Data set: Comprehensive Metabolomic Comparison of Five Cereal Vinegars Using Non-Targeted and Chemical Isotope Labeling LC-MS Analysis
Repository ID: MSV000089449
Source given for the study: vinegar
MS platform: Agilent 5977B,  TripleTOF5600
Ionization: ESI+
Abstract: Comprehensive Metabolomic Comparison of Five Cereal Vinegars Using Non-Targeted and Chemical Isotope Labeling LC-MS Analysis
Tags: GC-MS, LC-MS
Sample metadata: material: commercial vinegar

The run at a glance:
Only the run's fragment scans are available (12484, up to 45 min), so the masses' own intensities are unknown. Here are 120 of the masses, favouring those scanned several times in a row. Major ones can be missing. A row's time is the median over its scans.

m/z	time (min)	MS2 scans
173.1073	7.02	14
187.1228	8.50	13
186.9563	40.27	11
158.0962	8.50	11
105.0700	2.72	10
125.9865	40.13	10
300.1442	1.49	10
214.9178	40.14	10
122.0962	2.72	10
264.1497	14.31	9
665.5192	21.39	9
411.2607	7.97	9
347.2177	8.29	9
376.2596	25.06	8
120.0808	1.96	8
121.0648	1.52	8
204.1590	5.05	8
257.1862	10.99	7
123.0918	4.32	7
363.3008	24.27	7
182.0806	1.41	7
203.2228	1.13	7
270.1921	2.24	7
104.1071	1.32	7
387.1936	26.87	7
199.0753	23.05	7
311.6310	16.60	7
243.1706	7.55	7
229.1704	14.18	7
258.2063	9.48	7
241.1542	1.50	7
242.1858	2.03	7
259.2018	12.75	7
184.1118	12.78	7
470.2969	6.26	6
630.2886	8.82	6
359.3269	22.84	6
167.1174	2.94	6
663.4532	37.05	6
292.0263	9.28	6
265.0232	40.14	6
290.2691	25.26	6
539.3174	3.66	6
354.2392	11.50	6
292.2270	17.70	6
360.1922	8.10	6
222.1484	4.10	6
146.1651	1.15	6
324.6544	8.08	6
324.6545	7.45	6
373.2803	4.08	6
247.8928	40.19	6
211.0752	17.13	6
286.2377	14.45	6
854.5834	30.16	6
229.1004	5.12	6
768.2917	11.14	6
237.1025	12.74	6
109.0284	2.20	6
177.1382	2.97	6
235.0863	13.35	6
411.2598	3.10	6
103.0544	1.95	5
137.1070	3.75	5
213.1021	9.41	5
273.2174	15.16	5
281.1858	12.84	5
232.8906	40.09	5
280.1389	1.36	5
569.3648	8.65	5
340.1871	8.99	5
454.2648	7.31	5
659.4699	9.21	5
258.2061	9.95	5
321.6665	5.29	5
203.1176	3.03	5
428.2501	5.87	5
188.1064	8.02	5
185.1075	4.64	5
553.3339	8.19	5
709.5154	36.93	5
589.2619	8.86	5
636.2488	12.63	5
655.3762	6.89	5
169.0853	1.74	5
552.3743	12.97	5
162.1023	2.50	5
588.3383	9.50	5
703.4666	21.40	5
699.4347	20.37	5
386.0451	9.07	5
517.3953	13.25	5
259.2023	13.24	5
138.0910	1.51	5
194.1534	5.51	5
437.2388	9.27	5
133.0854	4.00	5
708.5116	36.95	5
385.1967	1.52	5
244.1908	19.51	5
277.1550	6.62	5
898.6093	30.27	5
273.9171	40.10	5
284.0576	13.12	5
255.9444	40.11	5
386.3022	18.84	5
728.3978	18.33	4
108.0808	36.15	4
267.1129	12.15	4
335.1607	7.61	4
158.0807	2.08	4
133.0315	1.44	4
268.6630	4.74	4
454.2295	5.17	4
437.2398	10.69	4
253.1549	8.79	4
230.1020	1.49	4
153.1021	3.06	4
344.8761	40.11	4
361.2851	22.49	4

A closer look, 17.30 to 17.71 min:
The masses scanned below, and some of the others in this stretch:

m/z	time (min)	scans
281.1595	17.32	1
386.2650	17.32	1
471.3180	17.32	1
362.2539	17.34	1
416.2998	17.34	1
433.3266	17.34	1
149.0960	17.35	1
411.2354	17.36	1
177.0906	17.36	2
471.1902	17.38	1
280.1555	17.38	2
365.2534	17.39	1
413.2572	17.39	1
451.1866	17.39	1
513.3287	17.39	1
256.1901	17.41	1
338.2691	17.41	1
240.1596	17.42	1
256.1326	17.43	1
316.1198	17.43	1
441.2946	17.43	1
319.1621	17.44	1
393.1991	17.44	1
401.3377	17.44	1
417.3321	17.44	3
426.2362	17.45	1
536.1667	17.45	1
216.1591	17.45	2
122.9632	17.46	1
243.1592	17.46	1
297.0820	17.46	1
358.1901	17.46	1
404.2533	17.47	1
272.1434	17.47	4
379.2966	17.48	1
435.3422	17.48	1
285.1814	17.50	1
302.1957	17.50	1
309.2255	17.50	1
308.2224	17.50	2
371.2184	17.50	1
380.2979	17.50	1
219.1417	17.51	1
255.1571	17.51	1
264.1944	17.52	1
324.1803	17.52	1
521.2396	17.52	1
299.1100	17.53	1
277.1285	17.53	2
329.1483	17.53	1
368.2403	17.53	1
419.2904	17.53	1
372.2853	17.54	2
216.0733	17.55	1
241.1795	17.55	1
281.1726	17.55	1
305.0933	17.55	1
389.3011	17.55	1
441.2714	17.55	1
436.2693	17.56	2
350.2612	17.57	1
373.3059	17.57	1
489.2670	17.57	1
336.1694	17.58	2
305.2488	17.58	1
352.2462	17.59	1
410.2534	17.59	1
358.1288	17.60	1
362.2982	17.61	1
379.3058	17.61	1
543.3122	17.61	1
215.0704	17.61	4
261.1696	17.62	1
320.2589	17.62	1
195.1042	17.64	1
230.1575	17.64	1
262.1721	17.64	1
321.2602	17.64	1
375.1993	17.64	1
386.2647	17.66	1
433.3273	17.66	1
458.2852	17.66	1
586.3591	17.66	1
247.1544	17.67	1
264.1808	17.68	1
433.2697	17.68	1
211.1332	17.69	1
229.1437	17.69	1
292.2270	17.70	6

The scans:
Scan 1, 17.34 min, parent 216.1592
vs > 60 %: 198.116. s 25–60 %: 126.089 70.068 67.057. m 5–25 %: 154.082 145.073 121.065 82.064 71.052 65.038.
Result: Ion formula probably C11H22NO3+. Some main peaks are unassigned, so the spectrum may be mixed.

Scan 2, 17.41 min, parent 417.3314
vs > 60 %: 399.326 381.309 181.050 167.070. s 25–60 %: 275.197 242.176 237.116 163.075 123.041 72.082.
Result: Losses from the precursor: 2 H2O to 381.309. By mass alone: 72.082 C4H10N+. No confident formula. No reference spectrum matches.

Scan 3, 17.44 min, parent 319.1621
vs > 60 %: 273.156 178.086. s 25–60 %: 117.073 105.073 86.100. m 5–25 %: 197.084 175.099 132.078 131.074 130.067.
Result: Ion formula probably C15H24N2NaO4+. Estimated probability 0.54.
Peaks:
  273.156 C14H22N2NaO2+ (CH2O2 lost)
  197.084 C13H11NO+•
  178.086 C10H12NO2+ (C5H12NNaO2 lost)
  175.099 C11H13NO+•
  132.078 C7H11NNa+ (C8H13NO4 lost)
  131.074 C9H9N+•

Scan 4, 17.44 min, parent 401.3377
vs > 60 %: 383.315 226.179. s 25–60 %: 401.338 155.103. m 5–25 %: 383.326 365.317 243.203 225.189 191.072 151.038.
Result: Losses from the precursor: H2O to 383.326, 2 H2O to 365.317. No confident formula. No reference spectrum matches.

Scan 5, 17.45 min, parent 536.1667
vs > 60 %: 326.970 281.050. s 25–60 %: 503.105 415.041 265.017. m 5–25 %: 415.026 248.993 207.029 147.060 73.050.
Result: Reads as siloxane background ion. Estimated probability 0.95.

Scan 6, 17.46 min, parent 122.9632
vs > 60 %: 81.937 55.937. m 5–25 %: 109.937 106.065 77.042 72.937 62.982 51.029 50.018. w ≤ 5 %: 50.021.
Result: Reads as inorganic or metal-containing ion. Estimated probability 0.80.

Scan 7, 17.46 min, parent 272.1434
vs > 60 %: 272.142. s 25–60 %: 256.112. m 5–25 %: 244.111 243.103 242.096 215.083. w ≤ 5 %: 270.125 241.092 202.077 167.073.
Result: Ion C20H18N+, likely [M+H]+ of C20H17N; structure open. Estimated probability 0.91. Class: Indoles and derivatives.
Peaks:
  272.142 precursor
  256.112 C19H14N+ (CH4 lost)
  244.111 C18H14N+ (C2H4 lost)
  243.103 C18H13N+•
  242.096 C18H12N+ (C2H6 lost)
  202.077 C16H10+•
  167.073 C12H9N+•

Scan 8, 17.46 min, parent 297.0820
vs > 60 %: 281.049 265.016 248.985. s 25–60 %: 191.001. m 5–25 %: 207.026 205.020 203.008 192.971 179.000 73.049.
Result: Reads as siloxane background ion. Estimated probability 0.95.

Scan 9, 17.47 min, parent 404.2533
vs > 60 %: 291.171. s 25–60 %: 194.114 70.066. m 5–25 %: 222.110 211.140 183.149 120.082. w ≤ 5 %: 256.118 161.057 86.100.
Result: Ion C22H34N3O4+, likely [M+H]+ of C22H33N3O4; structure open. Estimated probability 0.93.
Peaks:
  291.171 C16H23N2O3+ (C6H11NO lost)
  194.114 C6H16N3O4+
  183.149 C10H19N2O+
  161.057 C5H9N2O4+
  120.082 C8H10N+
  70.066 C4H8N+
Candidates for C22H33N3O4 [M+H]+, with the chance of each:
  CCOC(=O)C(Cc1ccccc1)NC(=O)C1CCCN1C(=O)C(N)CC(C)C (in silico), p=0.11
  CCOC(=O)C(Cc1ccccc1)NC(=O)C1CCCN1C(=O)C(N)C(C)CC (in silico), p=0.03
  not listed, p=0.86

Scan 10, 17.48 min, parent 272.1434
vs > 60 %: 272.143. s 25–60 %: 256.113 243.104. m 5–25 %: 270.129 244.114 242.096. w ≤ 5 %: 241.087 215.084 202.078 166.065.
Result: Ion C20H18N+, likely [M+H]+ of C20H17N; structure open. Estimated probability 0.90. Class: Indoles and derivatives.
Peaks:
  272.143 precursor
  256.113 C19H14N+ (CH4 lost)
  244.114 C18H14N+ (C2H4 lost)
  243.104 C18H13N+•
  242.096 C18H12N+ (C2H6 lost)
  215.084 C17H11+ (C3H7N lost)
  202.078 C16H10+•
  166.065 C12H8N+ (C8H10 lost)

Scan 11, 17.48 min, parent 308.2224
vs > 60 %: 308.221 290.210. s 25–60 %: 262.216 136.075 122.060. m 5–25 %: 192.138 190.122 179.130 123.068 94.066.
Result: Ion C18H30NO3+, likely [M+H]+ of C18H29NO3; structure open. Estimated probability 1.00. Class: Pyridines and derivatives.
Peaks:
  308.221 precursor
  290.210 C18H28NO2+ (H2O lost)
  262.216 C17H28NO+ (CH2O2 lost)
  192.138 C12H18NO+ (C6H12O2 lost)
  190.122 C12H16NO+ (C6H14O2 lost)
  179.130 C11H17NO+•
  136.075 C8H10NO+ (C10H20O2 lost)
  122.060 C7H8NO+ (C11H22O2 lost)
  94.066 C6H8N+

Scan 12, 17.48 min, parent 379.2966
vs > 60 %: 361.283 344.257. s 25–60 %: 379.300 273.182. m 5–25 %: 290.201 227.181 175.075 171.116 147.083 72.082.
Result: Candidate ion formulas, none certain: C22H39N2O3+, score 0.58. Top candidate: [M+H]+ of C22H38N2O3. If C22H39N2O3+: fragment formulas: 361.283 C22H37N2O2+, 344.257 C22H34NO2+, 175.075 C11H11O2+, 171.116 C13H15+, 72.082 C4H10N+. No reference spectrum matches.

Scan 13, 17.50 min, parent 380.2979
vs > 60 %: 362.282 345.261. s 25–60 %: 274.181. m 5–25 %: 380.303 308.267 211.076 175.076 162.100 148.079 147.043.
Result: Composition C22H39N2O3+; not identified further. The selected precursor is its M+1 isotope peak.

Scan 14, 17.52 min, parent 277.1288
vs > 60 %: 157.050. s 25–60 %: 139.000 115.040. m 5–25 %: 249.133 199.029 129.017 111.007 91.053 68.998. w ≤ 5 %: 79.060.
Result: Tentatively Triethyl citrate, CCOC(=O)CC(O)(CC(=O)OCC)C(=O)OCC (C12H20O7, [M+H]+). Estimated probability 0.51. Class: Carboxylic acids and derivatives. A better scan would help confirm this.
Peaks:
  249.133 C11H21O6+ (CO lost)
  157.050 C7H9O4+ (C5H12O3 lost)
  115.040 C5H7O3+ (C7H14O4 lost)
  111.007 C5H3O3+
  91.053 C7H7+
  68.998 C3HO2+
Candidates for C12H20O7 [M+H]+, with the chance of each:
  Triethyl citrate, CCOC(=O)CC(O)(CC(=O)OCC)C(=O)OCC, p=0.51
  not listed, p=0.49

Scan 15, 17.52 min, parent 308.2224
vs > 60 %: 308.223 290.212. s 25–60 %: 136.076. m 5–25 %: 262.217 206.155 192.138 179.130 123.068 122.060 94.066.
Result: Ion C18H30NO3+, likely [M+H]+ of C18H29NO3; structure open. Estimated probability 1.00.
Peaks:
  308.223 precursor
  290.212 C18H28NO2+ (H2O lost)
  262.217 C17H28NO+ (CH2O2 lost)
  206.155 C13H20NO+ (C5H10O2 lost)
  192.138 C12H18NO+ (C6H12O2 lost)
  179.130 C11H17NO+•
  136.076 C8H10NO+ (C10H20O2 lost)
  123.068 C7H9NO+•
  122.060 C7H8NO+ (C11H22O2 lost)
  94.066 C6H8N+

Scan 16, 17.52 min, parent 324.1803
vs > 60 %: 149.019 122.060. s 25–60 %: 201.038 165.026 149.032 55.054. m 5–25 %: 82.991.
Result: Ion formula probably C15H27NNaO5+. This ion alone may not settle the call.

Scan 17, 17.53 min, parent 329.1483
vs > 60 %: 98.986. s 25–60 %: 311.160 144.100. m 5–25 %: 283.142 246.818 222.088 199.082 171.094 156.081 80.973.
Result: Ion formula probably C18H26KO3+. This ion alone may not settle the call. Some main peaks are unassigned, so the spectrum may be mixed.

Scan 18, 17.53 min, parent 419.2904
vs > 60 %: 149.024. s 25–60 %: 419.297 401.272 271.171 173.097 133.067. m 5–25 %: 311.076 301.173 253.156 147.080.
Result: Ion C24H39N2O4+, likely [M+H]+ of C24H38N2O4; structure open. Estimated probability 0.77.
Peaks:
  271.171 C18H23O2+ (C6H16N2O2 lost)
  253.156 C13H21N2O3+ (C11H18O lost)
  173.097 C12H13O+
  149.024 C8H5O3+
  147.080 C10H11O+

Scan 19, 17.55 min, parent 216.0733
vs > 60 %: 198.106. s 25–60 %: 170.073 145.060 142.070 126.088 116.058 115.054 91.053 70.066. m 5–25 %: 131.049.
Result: By mass alone: 145.060 C5H9N2O3+, 70.066 C4H8N+. Commonly read as 70.066 (proline immonium), though other structures fit. No confident formula. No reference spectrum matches.

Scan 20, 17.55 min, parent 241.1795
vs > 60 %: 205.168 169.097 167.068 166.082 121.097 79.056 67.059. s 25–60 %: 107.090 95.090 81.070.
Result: By mass alone: 81.070 C6H9+. No confident formula. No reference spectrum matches.

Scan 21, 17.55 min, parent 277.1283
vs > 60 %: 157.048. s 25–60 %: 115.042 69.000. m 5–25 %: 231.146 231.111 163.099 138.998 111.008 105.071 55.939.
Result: Tentatively Triethyl citrate, CCOC(=O)CC(O)(CC(=O)OCC)C(=O)OCC (C12H20O7, [M+H]+). Some main peaks are unassigned, so the spectrum may be mixed.

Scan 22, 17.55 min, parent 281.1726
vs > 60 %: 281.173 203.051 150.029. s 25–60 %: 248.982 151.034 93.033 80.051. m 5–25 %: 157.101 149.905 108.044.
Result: Ion formula probably C16H25O4+. The call may need more than this one scan. Some main peaks are unassigned, so the spectrum may be mixed.

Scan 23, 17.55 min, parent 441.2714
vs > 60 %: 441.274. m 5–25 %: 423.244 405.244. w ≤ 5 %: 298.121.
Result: Ion formula probably C24H38N2NaO4+. This ion alone may not settle the call.

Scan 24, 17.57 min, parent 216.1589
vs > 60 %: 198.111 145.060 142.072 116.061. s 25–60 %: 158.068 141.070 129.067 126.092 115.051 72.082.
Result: Ion formula probably C11H22NO3+. Some main peaks are unassigned, so the spectrum may be mixed.

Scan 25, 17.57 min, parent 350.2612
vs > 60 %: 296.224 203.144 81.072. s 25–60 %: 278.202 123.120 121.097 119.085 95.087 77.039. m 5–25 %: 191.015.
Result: By mass alone: 119.085 C9H11+, 95.087 C7H11+, 77.039 C6H5+. No confident formula. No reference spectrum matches.

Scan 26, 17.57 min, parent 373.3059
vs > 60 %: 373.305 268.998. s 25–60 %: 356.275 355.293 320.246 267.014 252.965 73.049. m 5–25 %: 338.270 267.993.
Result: Ion formula probably C20H41N2O4+. Some main peaks are unassigned, so the spectrum may be mixed.

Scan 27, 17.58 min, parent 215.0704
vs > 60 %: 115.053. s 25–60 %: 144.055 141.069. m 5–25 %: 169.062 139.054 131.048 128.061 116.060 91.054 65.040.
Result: By mass alone: 91.054 C7H7+. Commonly read as 91.054 (benzyl or tropylium), though other structures fit. No confident formula. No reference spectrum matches.

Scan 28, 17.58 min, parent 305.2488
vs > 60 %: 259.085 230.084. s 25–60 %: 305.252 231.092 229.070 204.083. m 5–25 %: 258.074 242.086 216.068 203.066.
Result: Ion formula probably C20H33O2+. The call may need more than this one scan. Some main peaks are unassigned, so the spectrum may be mixed.

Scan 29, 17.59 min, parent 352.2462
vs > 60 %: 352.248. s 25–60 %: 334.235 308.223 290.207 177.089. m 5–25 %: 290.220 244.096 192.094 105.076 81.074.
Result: Losses from the precursor: H2O to 334.235. No confident formula. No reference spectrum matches.

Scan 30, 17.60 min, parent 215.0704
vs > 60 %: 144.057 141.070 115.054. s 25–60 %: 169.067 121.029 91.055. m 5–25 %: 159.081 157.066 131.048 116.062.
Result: Composition C13H11O3+; not identified further. Estimated probability 1.00.
Peaks:
  159.081 C11H11O+ (C2O2 lost)
  144.057 C10H8O+•
  141.070 C11H9+ (C2H2O3 lost)
  121.029 C7H5O2+ (C6H6O lost)
  116.062 C9H8+•
  115.054 C9H7+ (C4H4O3 lost)
  91.055 C7H7+ (C6H4O3 lost)

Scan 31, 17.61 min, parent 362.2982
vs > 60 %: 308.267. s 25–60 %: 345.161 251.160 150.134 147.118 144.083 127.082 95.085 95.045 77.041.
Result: Losses from the precursor: 3 H2O to 308.267. By mass alone: 95.085 C7H11+. No confident formula. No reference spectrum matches.

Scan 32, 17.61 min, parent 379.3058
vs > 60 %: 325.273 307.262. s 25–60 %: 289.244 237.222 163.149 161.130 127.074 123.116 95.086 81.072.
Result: Losses from the precursor: 3 H2O to 325.273. By mass alone: 163.149 C12H19+, 95.086 C7H11+. Candidate ion formulas, none certain: C20H43O6+, score 0.28. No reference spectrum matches.

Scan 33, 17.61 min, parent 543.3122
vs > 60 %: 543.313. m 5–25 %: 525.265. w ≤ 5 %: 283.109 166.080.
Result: Ion formula probably C26H48NaO10+. This ion alone may not settle the call.

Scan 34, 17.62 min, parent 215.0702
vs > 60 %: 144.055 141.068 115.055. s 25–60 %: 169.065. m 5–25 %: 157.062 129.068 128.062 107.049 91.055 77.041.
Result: Losses from the precursor: CH2O2 to 169.065. By mass alone: 115.055 C9H7+, 91.055 C7H7+. Commonly read as 91.055 (benzyl or tropylium), though other structures fit. No confident formula. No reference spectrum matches.

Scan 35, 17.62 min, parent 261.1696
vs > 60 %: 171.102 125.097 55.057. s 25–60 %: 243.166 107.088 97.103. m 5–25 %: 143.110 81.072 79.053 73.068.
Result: By mass alone: 125.097 C8H13O+. No confident formula. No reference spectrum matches.

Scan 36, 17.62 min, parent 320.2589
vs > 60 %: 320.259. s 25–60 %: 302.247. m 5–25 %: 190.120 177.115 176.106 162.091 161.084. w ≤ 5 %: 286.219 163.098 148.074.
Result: Ion C20H34NO2+, likely [M+H]+ of C20H33NO2; structure open. Estimated probability 0.96.
Peaks:
  320.259 precursor
  302.247 C20H32NO+ (H2O lost)
  177.115 C11H15NO+•
  162.091 C10H12NO+ (C10H22O lost)
  161.084 C10H11NO+•

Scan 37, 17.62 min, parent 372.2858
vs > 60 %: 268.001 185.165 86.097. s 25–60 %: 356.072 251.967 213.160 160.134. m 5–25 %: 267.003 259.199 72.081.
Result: Ion C19H38N3O4+, likely [M+H]+ of C19H37N3O4; structure open.

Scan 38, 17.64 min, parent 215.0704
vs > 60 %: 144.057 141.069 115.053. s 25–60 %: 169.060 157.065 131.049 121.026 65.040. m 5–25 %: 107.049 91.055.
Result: By mass alone: 91.055 C7H7+, 65.040 C5H5+. Commonly read as 91.055 (benzyl or tropylium), though other structures fit. No confident formula. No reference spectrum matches.

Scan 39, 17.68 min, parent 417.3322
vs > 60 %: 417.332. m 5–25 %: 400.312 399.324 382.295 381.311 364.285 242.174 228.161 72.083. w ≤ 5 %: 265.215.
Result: Ion formula probably C22H45N2O5+. Estimated probability 0.54.
Peaks:
  417.332 precursor
  399.324 C22H43N2O4+ (H2O lost)
  382.295 C22H40NO4+ (H2O + NH3 lost)
  381.311 C22H41N2O3+ (2 H2O lost)
  364.285 C22H38NO3+ (2 H2O + NH3 lost)
  242.174 C13H24NO3+ (C9H21NO2 lost)
  228.161 C12H22NO3+ (C10H23NO2 lost)

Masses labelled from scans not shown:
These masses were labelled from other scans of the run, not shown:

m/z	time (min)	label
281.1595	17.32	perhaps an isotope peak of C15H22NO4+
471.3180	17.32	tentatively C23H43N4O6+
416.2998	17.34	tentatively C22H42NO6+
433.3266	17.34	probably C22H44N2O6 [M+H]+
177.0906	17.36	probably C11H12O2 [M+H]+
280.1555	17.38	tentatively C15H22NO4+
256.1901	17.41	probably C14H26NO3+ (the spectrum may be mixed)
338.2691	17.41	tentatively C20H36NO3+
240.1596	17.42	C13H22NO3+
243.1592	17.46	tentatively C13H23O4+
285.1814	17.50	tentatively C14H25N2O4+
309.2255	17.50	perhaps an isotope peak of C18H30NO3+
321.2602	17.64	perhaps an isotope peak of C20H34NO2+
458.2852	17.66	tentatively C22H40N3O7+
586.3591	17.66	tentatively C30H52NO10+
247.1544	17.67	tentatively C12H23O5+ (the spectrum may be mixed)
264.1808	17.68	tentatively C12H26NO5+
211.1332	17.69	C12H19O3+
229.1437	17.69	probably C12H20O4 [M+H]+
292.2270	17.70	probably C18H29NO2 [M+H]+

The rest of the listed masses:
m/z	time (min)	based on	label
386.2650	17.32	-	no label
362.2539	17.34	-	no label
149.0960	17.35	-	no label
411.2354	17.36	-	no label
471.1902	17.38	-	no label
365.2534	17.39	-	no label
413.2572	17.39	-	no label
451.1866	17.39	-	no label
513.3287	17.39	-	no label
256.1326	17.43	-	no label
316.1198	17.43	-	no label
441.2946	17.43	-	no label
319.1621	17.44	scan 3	tentatively C15H24N2NaO4+
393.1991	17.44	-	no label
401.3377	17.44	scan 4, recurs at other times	no label (perhaps background, or a peak's tail)
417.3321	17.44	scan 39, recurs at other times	tentatively C22H45N2O5+ (perhaps background, or a peak's tail)
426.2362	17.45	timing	probably [M+Na]+ of the molecule that gives 404.2533 (C22H33N3O4)
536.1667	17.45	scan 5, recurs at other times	probably a siloxane background ion (perhaps background, or a peak's tail)
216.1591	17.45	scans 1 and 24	tentatively C11H22NO3+ (the spectrum may be mixed)
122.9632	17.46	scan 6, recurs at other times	probably an inorganic or metal-containing ion (perhaps background, or a peak's tail)
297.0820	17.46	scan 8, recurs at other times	probably a siloxane background ion (perhaps background, or a peak's tail)
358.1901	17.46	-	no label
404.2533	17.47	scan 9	probably C22H33N3O4 [M+H]+
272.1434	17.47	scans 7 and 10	probably C20H17N [M+H]+
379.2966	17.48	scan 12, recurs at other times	no label (perhaps background, or a peak's tail)
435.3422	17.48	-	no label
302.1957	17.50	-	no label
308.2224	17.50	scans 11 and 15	probably C18H29NO3 [M+H]+
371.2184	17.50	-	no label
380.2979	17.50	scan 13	perhaps an isotope peak of C22H39N2O3+
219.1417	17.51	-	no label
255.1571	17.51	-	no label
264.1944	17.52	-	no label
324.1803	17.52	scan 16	tentatively C15H27NNaO5+
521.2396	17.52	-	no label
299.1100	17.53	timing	probably [M+Na]+ of the molecule that gives 277.1285 (tentatively Triethyl citrate), usually a lab contaminant
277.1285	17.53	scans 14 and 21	tentatively Triethyl citrate, C12H20O7 [M+H]+, usually a lab contaminant
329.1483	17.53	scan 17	tentatively C18H26KO3+ (the spectrum may be mixed)
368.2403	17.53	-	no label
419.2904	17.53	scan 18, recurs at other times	probably C24H38N2O4 [M+H]+ (perhaps background, or a peak's tail)
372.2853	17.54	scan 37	probably C19H37N3O4 [M+H]+
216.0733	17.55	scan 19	no label
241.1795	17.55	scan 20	no label
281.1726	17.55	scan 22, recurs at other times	tentatively C16H25O4+ (the spectrum may be mixed) (perhaps background, or a peak's tail)
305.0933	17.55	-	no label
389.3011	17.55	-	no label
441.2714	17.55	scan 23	tentatively C24H38N2NaO4+
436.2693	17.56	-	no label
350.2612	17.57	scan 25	no label
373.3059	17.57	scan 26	tentatively C20H41N2O4+ (the spectrum may be mixed)
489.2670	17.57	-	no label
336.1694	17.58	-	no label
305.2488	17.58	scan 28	tentatively C20H33O2+ (the spectrum may be mixed)
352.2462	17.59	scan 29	no label
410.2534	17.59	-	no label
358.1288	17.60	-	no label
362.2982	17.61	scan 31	no label
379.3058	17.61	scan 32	no label
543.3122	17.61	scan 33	tentatively C26H48NaO10+
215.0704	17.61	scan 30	C13H11O3+
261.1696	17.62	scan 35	no label
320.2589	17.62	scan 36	probably C20H33NO2 [M+H]+
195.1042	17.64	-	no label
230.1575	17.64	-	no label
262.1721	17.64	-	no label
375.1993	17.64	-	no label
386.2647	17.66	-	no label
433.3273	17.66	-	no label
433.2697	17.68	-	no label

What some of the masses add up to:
- At 17.47 min, 2 masses probably come from one molecule, C22H33N3O4: 404.2533 [M+H]+ and 426.2362 [M+Na]+.
- At 17.53 min, 2 masses probably come from one molecule, tentatively Triethyl citrate (C12H20O7), usually a lab contaminant: 277.1285 [M+H]+ and 299.1100 [M+Na]+.